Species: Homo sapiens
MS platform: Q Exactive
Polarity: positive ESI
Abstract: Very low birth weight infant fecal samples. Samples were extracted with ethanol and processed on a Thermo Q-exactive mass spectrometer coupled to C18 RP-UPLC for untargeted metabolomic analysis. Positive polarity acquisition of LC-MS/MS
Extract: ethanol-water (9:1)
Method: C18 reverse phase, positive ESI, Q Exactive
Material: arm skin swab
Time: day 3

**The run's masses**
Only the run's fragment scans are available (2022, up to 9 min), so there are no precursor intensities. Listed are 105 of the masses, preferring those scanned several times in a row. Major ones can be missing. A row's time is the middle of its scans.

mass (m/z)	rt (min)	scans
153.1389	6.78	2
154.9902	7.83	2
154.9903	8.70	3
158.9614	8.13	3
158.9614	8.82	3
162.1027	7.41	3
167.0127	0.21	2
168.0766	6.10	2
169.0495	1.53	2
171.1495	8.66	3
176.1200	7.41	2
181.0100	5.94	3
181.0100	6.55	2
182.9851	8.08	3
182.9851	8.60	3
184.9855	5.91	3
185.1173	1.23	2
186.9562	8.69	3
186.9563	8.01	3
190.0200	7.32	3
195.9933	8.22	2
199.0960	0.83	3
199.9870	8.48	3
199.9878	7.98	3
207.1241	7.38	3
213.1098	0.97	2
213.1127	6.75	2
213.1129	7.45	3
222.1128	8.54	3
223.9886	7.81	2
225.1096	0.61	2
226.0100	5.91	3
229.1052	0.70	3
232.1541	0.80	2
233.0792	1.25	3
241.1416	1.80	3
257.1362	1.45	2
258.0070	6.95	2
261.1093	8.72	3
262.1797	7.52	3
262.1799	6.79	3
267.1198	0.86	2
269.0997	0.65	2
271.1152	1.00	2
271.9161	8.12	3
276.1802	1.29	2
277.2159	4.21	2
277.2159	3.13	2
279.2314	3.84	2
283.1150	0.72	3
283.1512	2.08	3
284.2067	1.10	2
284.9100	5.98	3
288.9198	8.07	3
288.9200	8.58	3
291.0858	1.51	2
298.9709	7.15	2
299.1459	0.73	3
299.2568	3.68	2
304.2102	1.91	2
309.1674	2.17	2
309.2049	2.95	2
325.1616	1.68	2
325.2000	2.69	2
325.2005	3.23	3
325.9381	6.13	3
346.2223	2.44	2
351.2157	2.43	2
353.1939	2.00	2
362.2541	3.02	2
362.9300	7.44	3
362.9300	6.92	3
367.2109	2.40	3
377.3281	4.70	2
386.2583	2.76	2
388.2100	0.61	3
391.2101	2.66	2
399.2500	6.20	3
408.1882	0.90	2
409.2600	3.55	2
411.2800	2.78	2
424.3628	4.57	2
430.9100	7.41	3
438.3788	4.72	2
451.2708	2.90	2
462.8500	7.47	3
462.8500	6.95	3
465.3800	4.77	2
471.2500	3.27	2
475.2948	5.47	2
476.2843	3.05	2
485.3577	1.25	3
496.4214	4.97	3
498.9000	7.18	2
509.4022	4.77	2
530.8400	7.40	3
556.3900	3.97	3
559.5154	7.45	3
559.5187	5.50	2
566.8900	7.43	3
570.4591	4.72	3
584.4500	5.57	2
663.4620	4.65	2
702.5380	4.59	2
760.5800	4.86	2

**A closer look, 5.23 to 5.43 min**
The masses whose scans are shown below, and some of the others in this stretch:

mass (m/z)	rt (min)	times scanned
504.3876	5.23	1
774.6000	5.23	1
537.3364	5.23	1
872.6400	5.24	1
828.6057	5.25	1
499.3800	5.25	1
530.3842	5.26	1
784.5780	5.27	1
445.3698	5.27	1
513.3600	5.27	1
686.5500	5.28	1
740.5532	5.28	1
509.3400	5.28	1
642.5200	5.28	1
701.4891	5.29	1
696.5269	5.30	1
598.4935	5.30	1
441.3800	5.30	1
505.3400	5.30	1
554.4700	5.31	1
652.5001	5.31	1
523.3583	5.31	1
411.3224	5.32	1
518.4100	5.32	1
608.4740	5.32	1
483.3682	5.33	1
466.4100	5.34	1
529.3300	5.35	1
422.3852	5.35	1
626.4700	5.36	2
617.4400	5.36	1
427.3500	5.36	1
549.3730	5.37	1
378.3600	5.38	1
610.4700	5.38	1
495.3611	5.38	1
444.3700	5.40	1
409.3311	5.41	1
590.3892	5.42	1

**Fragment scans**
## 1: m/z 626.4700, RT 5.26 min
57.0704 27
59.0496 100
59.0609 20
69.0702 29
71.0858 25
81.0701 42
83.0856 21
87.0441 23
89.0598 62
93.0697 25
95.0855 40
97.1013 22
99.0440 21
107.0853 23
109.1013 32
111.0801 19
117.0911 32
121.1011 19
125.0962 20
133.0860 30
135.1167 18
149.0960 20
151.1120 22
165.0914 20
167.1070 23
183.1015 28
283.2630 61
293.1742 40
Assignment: By mass alone: 151.1120 C10H15O+, 135.1167 C10H15+, 133.0860 C6H13O3+, 117.0911 C6H13O2+, 109.1013 C8H13+, 107.0853 C8H11+, 97.1013 C7H13+, 95.0855 C7H11+, 93.0697 C7H9+, 89.0598 C4H9O2+, 87.0441 C4H7O2+, 83.0856 C6H11+, 81.0701 C6H9+, 71.0858 C5H11+, 69.0702 C5H9+, 59.0609 C2H7N2+, 59.0496 C3H7O+, 57.0704 C4H9+. Often a marker: 133.0860 (polyethylene glycol unit), 89.0598 (polyethylene glycol unit); isomers are possible. Formula: undetermined. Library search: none.

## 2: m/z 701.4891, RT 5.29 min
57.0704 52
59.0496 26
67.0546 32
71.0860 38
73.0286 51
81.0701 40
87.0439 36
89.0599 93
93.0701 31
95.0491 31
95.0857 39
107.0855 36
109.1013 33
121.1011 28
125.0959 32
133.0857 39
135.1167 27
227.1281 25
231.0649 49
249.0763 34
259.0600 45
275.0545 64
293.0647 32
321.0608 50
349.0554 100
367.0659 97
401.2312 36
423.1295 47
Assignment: By mass alone: 135.1167 C10H15+, 109.1013 C8H13+, 107.0855 C8H11+, 95.0857 C7H11+, 95.0491 C6H7O+, 93.0701 C7H9+, 89.0599 C4H9O2+, 87.0439 C4H7O2+, 81.0701 C6H9+, 73.0286 C3H5O2+, 71.0860 C5H11+, 67.0546 C5H7+, 59.0496 C3H7O+, 57.0704 C4H9+. Often a marker: 89.0599 (polyethylene glycol unit); isomers are possible. Formula: undetermined. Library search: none.

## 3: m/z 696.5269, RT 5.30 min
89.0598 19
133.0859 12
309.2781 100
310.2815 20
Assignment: Tentatively CCCCCCCCC=CCCCCCCCC(=O)OCCOCCOCCOCCOCCOCCOCCOCCOCCO or a related isomer (C36H70O11, [M+NH4]+). Estimated probability 0.65. Class: Fatty Acyls.
Peak formulas, by exact mass: m/z 89.0598 C4H9O2+; m/z 133.0859 C6H13O3+; m/z 309.2781 C20H37O2+

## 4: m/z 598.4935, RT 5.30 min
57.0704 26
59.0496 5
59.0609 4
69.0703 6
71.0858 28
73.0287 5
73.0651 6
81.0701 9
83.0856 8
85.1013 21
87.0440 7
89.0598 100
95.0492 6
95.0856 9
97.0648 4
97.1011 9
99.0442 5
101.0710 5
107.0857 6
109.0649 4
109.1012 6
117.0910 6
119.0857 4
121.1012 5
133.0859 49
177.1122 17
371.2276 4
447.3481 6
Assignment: By mass alone: 133.0859 C6H13O3+, 117.0910 C6H13O2+, 109.1012 C8H13+, 107.0857 C8H11+, 97.1011 C7H13+, 95.0856 C7H11+, 95.0492 C6H7O+, 89.0598 C4H9O2+, 87.0440 C4H7O2+, 85.1013 C6H13+, 83.0856 C6H11+, 81.0701 C6H9+, 73.0651 C4H9O+, 73.0287 C3H5O2+, 71.0858 C5H11+, 69.0703 C5H9+, 59.0496 C3H7O+, 57.0704 C4H9+. Often a marker: 133.0859 (polyethylene glycol unit), 89.0598 (polyethylene glycol unit); isomers are possible. Formula: undetermined. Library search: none.

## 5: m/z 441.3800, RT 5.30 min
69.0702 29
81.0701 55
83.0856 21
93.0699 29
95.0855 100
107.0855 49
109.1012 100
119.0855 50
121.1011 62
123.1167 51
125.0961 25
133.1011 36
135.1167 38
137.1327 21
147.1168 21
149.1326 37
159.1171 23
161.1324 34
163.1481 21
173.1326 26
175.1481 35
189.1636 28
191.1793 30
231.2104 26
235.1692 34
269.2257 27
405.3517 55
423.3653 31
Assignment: By mass alone: 173.1326 C13H17+, 163.1481 C12H19+, 161.1324 C12H17+, 159.1171 C12H15+, 149.1326 C11H17+, 147.1168 C11H15+, 137.1327 C10H17+, 135.1167 C10H15+, 133.1011 C10H13+, 123.1167 C9H15+, 119.0855 C9H11+, 109.1012 C8H13+, 107.0855 C8H11+, 95.0855 C7H11+, 93.0699 C7H9+, 83.0856 C6H11+, 81.0701 C6H9+, 69.0702 C5H9+. Ranked ion formulas (unconfirmed): C24H49N4O3+, score 0.27. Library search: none.

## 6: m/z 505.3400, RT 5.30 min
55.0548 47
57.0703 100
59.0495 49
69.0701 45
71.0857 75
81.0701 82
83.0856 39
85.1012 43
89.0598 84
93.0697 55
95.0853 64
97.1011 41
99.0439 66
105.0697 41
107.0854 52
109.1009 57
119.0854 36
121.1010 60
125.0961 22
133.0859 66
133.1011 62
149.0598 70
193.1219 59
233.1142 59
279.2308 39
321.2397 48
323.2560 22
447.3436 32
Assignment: By mass alone: 133.1011 C10H13+, 119.0854 C9H11+, 109.1009 C8H13+, 107.0854 C8H11+, 105.0697 C8H9+, 97.1011 C7H13+, 95.0853 C7H11+, 93.0697 C7H9+, 89.0598 C4H9O2+, 85.1012 C6H13+, 83.0856 C6H11+, 81.0701 C6H9+, 71.0857 C5H11+, 69.0701 C5H9+, 59.0495 C3H7O+, 57.0703 C4H9+, 55.0548 C4H7+. Often a marker: 89.0598 (polyethylene glycol unit); isomers are possible. Formula: undetermined. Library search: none.

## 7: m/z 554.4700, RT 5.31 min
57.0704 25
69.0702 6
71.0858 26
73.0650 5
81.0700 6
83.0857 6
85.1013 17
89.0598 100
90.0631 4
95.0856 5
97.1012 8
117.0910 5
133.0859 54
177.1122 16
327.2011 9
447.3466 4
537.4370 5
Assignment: By mass alone: 133.0859 C6H13O3+, 97.1012 C7H13+, 89.0598 C4H9O2+, 85.1013 C6H13+, 83.0857 C6H11+, 81.0700 C6H9+, 73.0650 C4H9O+, 71.0858 C5H11+, 69.0702 C5H9+, 57.0704 C4H9+. Often a marker: 133.0859 (polyethylene glycol unit), 89.0598 (polyethylene glycol unit); isomers are possible. Formula: undetermined. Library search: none.

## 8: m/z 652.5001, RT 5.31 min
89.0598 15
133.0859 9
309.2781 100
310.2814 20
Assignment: Tentatively CCCCCCCCC=CCCCCCCCC(=O)OCCOCCOCCOCCOCCOCCOCCOCCO or a related isomer (C34H66O10, [M+NH4]+). Estimated probability 0.59. Class: Fatty Acyls.
Peak formulas, by exact mass: m/z 309.2781 C20H37O2+

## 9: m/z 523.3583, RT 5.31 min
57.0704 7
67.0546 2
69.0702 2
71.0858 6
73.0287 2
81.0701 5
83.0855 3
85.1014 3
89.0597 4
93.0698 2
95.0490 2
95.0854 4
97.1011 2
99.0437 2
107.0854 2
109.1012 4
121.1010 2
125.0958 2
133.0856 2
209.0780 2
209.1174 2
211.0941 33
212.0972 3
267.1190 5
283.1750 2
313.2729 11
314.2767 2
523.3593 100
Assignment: Tentative composition C28H52NaO7+.
Peak formulas, by exact mass: m/z 57.0704 C4H9+; m/z 67.0546 C5H7+; m/z 69.0702 C5H9+; m/z 71.0858 C5H11+; m/z 73.0287 C3H5O2+; m/z 81.0701 C6H9+; m/z 83.0855 C6H11+; m/z 85.1014 C6H13+; m/z 93.0698 C7H9+; m/z 95.0490 C6H7O+; m/z 95.0854 C7H11+; m/z 97.1011 C7H13+; m/z 99.0437 C5H7O2+; m/z 107.0854 C8H11+; m/z 109.1012 C8H13+; m/z 209.0780 C9H14NaO4+; m/z 209.1174 C12H17O3+; m/z 211.0941 C9H16NaO4+; m/z 267.1190 C12H20NaO5+; m/z 283.1750 C12H27O7+; m/z 313.2729 C19H37O3+; m/z 523.3593 C28H52NaO7+ precursor

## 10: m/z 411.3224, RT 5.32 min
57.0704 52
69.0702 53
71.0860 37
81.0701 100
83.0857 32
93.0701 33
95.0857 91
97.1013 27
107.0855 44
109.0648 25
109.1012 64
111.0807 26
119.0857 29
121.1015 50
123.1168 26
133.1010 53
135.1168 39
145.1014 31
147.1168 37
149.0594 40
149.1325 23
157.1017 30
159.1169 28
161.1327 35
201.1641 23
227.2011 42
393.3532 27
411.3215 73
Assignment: Ranked ion formulas (unconfirmed): C23H43N2O4+, score 0.60. The first would be C23H42N2O4 as [M+H]+. Under C23H43N2O4+: fragment formulas: 227.2011 C14H27O2+, 201.1641 C15H21+, 161.1327 C12H17+, 159.1169 C12H15+, 157.1017 C12H13+, 149.1325 C11H17+, 149.0594 C9H9O2+, 147.1168 C11H15+, 145.1014 C11H13+, 135.1168 C10H15+, 133.1010 C10H13+, 123.1168 C9H15+, 119.0857 C9H11+, 111.0807 C7H11O+, 109.1012 C8H13+, 109.0648 C7H9O+, 107.0855 C8H11+, 97.1013 C7H13+, 95.0857 C7H11+, 93.0701 C7H9+, 83.0857 C6H11+, 81.0701 C6H9+, 71.0860 C5H11+, 69.0702 C5H9+, 57.0704 C4H9+. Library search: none.

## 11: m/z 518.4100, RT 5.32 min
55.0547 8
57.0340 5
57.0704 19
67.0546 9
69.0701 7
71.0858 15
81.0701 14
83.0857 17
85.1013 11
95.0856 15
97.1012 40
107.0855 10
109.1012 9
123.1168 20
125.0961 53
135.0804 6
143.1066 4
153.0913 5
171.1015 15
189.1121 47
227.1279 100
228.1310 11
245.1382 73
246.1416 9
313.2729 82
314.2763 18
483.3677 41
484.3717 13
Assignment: By mass alone: 123.1168 C9H15+, 109.1012 C8H13+, 107.0855 C8H11+, 97.1012 C7H13+, 95.0856 C7H11+, 85.1013 C6H13+, 83.0857 C6H11+, 81.0701 C6H9+, 71.0858 C5H11+, 69.0701 C5H9+, 67.0546 C5H7+, 57.0704 C4H9+, 55.0547 C4H7+. Formula: undetermined. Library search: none.

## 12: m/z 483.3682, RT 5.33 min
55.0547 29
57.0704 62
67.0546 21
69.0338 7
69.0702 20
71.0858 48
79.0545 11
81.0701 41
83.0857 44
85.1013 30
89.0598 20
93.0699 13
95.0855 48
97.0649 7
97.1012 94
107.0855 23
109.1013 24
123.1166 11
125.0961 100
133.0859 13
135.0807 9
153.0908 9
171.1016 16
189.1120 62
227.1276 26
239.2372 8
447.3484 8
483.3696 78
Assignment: Tentative composition C28H51O6+. Possibly formed in the source. Estimated probability 0.67.
Peak formulas, by exact mass: m/z 55.0547 C4H7+; m/z 57.0704 C4H9+; m/z 67.0546 C5H7+; m/z 69.0338 C4H5O+; m/z 69.0702 C5H9+; m/z 71.0858 C5H11+; m/z 79.0545 C6H7+; m/z 81.0701 C6H9+; m/z 83.0857 C6H11+; m/z 85.1013 C6H13+; m/z 93.0699 C7H9+; m/z 95.0855 C7H11+; m/z 97.0649 C6H9O+; m/z 97.1012 C7H13+; m/z 107.0855 C8H11+; m/z 109.1013 C8H13+; m/z 123.1166 C9H15+; m/z 135.0807 C9H11O+; m/z 153.0908 C9H13O2+; m/z 171.1016 C9H15O3+; m/z 189.1120 C9H17O4+; m/z 227.1276 C12H19O4+; m/z 239.2372 C16H31O+; m/z 447.3484 C28H47O4+ (2 H2O lost); m/z 483.3696 C28H51O6+ precursor

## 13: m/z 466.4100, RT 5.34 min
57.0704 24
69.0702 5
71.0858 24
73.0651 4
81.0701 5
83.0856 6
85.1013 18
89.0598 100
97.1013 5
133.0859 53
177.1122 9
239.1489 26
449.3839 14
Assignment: Tentatively CCCCCCCCCCCCCCCOCCOCCOCCOCCOCCO or a related isomer (C25H52O6, [M+NH4]+). Estimated probability 0.56. Class: Organooxygen compounds.
Peak formulas, by exact mass: m/z 57.0704 C4H9+; m/z 69.0702 C5H9+; m/z 71.0858 C5H11+; m/z 73.0651 C4H9O+; m/z 81.0701 C6H9+; m/z 83.0856 C6H11+; m/z 85.1013 C6H13+; m/z 97.1013 C7H13+; m/z 239.1489 C10H23O6+; m/z 449.3839 C25H53O6+ (NH3 lost)

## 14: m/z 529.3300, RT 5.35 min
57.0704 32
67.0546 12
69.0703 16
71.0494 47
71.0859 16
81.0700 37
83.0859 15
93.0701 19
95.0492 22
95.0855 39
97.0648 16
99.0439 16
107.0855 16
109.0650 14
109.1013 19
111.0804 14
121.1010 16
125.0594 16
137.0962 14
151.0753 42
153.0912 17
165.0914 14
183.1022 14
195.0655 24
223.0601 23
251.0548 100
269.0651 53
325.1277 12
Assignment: By mass alone: 137.0962 C9H13O+, 109.1013 C8H13+, 109.0650 C7H9O+, 107.0855 C8H11+, 97.0648 C6H9O+, 95.0855 C7H11+, 95.0492 C6H7O+, 93.0701 C7H9+, 83.0859 C6H11+, 81.0700 C6H9+, 71.0859 C5H11+, 71.0494 C4H7O+, 69.0703 C5H9+, 67.0546 C5H7+, 57.0704 C4H9+. Ranked ion formulas (unconfirmed): C28H50O7P+, score 0.22. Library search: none.

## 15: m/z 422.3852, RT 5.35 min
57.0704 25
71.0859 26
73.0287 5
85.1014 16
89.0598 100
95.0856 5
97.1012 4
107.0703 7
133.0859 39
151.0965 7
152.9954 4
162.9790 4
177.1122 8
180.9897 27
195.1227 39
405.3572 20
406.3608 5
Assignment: Tentatively 2-[2-[2-(2-pentadecoxyethoxy)ethoxy]ethoxy]ethanol, CCCCCCCCCCCCCCCOCCOCCOCCOCCO or a related isomer (C23H48O5, [M+NH4]+). Estimated probability 0.50. Class: Organooxygen compounds.
Peak formulas, by exact mass: m/z 57.0704 C4H9+; m/z 71.0859 C5H11+; m/z 73.0287 C3H5O2+; m/z 85.1014 C6H13+; m/z 95.0856 C7H11+; m/z 97.1012 C7H13+; m/z 107.0703 C4H11O3+; m/z 151.0965 C6H15O4+; m/z 195.1227 C8H19O5+; m/z 405.3572 C23H49O5+ (NH3 lost)

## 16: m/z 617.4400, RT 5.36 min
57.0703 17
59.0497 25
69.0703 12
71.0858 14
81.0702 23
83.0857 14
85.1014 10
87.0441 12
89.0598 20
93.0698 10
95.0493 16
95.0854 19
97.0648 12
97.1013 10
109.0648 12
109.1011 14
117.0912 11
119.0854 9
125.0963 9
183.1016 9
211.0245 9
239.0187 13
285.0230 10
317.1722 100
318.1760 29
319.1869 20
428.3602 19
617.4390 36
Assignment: By mass alone: 119.0854 C9H11+, 117.0912 C6H13O2+, 109.1011 C8H13+, 97.1013 C7H13+, 97.0648 C6H9O+, 95.0854 C7H11+, 95.0493 C6H7O+, 93.0698 C7H9+, 89.0598 C4H9O2+, 87.0441 C4H7O2+, 85.1014 C6H13+, 83.0857 C6H11+, 81.0702 C6H9+, 71.0858 C5H11+, 69.0703 C5H9+, 59.0497 C3H7O+, 57.0703 C4H9+. Often a marker: 89.0598 (polyethylene glycol unit); isomers are possible. Formula: undetermined. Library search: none.

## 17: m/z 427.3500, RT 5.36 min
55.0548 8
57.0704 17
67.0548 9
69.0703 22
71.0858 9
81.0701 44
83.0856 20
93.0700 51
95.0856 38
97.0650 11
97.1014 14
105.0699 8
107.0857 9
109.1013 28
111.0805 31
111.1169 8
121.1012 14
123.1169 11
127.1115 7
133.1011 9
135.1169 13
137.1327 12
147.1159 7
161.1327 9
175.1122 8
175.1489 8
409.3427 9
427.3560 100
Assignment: By mass alone: 161.1327 C12H17+, 137.1327 C10H17+, 135.1169 C10H15+, 133.1011 C10H13+, 123.1169 C9H15+, 111.1169 C8H15+, 111.0805 C7H11O+, 109.1013 C8H13+, 107.0857 C8H11+, 105.0699 C8H9+, 97.1014 C7H13+, 97.0650 C6H9O+, 95.0856 C7H11+, 93.0700 C7H9+, 83.0856 C6H11+, 81.0701 C6H9+, 71.0858 C5H11+, 69.0703 C5H9+, 67.0548 C5H7+, 57.0704 C4H9+, 55.0548 C4H7+. Formula: undetermined. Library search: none.

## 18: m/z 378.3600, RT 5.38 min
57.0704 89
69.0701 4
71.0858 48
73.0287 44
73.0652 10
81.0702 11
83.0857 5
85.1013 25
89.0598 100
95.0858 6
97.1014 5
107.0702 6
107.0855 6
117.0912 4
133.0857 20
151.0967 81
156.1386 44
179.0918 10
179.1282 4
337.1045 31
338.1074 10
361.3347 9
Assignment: Tentative composition C21H48NO4+. A better scan would help confirm this. Estimated probability 0.72.
Peak formulas, by exact mass: m/z 57.0704 C4H9+; m/z 69.0701 C5H9+; m/z 71.0858 C5H11+; m/z 73.0287 C3H5O2+; m/z 73.0652 C4H9O+; m/z 81.0702 C6H9+; m/z 83.0857 C6H11+; m/z 85.1013 C6H13+; m/z 95.0858 C7H11+; m/z 97.1014 C7H13+; m/z 107.0702 C4H11O3+; m/z 107.0855 C8H11+; m/z 117.0912 C6H13O2+; m/z 151.0967 C6H15O4+; m/z 156.1386 C9H18NO+; m/z 179.1282 C8H19O4+

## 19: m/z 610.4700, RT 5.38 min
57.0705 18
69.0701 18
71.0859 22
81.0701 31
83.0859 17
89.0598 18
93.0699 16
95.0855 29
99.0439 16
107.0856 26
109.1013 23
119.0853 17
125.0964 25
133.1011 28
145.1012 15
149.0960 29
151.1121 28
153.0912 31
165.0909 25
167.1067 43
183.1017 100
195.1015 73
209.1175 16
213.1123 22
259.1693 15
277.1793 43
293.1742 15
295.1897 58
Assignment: Tentative composition C35H64NO7+. Estimated probability 0.54.
Structure candidates for C35H60O7 [M+NH4]+, most likely first: CCCCCCCCCCCCC(O)C1CCC(C(O)CCCCC(=O)CC2CCCC(CC3=CC(C)OC3=O)O2)O1 (0.20); CCCCCCCCC(O)C1CCC(C2CCC(C(O)CCCCC(=O)CCCCCCCC3=CC(C)OC3=O)O2)O1 (0.05); something else (0.75)
Peak formulas, by exact mass: m/z 57.0705 C4H9+; m/z 69.0701 C5H9+; m/z 71.0859 C5H11+; m/z 81.0701 C6H9+; m/z 83.0859 C6H11+; m/z 93.0699 C7H9+; m/z 95.0855 C7H11+; m/z 99.0439 C5H7O2+; m/z 107.0856 C8H11+; m/z 109.1013 C8H13+; m/z 119.0853 C9H11+; m/z 133.1011 C10H13+; m/z 145.1012 C11H13+; m/z 149.0960 C10H13O+; m/z 151.1121 C10H15O+; m/z 153.0912 C9H13O2+; m/z 165.0909 C10H13O2+; m/z 167.1067 C10H15O2+; m/z 183.1017 C10H15O3+; m/z 195.1015 C11H15O3+; m/z 209.1175 C12H17O3+; m/z 213.1123 C11H17O4+; m/z 259.1693 C17H23O2+; m/z 277.1793 C17H25O3+; m/z 293.1742 C17H25O4+; m/z 295.1897 C17H27O4+

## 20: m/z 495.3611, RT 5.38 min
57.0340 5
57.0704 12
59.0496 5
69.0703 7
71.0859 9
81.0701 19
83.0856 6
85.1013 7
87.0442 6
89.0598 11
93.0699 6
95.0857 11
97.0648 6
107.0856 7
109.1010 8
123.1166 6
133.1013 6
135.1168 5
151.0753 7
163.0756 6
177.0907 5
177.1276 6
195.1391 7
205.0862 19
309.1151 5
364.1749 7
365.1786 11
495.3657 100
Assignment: By mass alone: 135.1168 C10H15+, 133.1013 C10H13+, 123.1166 C9H15+, 109.1010 C8H13+, 107.0856 C8H11+, 97.0648 C6H9O+, 95.0857 C7H11+, 93.0699 C7H9+, 89.0598 C4H9O2+, 87.0442 C4H7O2+, 85.1013 C6H13+, 83.0856 C6H11+, 81.0701 C6H9+, 71.0859 C5H11+, 69.0703 C5H9+, 59.0496 C3H7O+, 57.0704 C4H9+, 57.0340 C3H5O+. Often a marker: 89.0598 (polyethylene glycol unit); isomers are possible. Formula: undetermined. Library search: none.

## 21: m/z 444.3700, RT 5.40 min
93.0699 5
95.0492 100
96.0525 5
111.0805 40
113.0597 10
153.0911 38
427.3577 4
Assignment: Tentative composition C25H50NO5+. Estimated probability 0.69.
Peak formulas, by exact mass: m/z 93.0699 C7H9+; m/z 95.0492 C6H7O+; m/z 111.0805 C7H11O+; m/z 113.0597 C6H9O2+; m/z 153.0911 C9H13O2+

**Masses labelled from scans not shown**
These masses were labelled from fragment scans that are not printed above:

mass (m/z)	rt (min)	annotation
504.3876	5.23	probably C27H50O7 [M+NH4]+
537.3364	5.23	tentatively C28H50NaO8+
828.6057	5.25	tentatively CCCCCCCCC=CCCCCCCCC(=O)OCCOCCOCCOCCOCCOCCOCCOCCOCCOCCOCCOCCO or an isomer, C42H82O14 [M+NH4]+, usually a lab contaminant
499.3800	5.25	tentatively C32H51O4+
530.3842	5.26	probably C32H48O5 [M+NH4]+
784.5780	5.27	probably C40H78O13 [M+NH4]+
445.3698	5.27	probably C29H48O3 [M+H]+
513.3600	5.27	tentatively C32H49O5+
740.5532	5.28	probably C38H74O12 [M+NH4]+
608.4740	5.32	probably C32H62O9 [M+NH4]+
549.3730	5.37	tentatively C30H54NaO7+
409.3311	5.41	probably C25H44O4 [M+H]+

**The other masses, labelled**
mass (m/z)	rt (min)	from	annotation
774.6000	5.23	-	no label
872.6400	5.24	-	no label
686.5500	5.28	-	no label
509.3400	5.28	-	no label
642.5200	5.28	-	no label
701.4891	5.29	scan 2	no label
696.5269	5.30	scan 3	tentatively CCCCCCCCC=CCCCCCCCC(=O)OCCOCCOCCOCCOCCOCCOCCOCCOCCO or an isomer, C36H70O11 [M+NH4]+, usually a lab contaminant
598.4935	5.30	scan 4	no label
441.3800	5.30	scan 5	no label
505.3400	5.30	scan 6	no label
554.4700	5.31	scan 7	no label
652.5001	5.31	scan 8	tentatively CCCCCCCCC=CCCCCCCCC(=O)OCCOCCOCCOCCOCCOCCOCCOCCO or an isomer, C34H66O10 [M+NH4]+, usually a lab contaminant
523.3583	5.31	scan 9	tentatively C28H52NaO7+
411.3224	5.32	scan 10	no label
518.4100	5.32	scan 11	no label
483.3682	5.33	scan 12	tentatively C28H51O6+
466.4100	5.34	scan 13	tentatively CCCCCCCCCCCCCCCOCCOCCOCCOCCOCCO or an isomer, C25H52O6 [M+NH4]+, usually a lab contaminant
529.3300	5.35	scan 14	no label
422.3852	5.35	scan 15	tentatively 2-[2-[2-(2-pentadecoxyethoxy)ethoxy]ethoxy]ethanol or an isomer, C23H48O5 [M+NH4]+, usually a lab contaminant
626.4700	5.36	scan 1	no label
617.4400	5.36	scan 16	no label
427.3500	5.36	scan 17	no label
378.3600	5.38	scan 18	tentatively C21H48NO4+
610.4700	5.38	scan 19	tentatively C35H64NO7+
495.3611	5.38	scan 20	no label
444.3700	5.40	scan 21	tentatively C25H50NO5+
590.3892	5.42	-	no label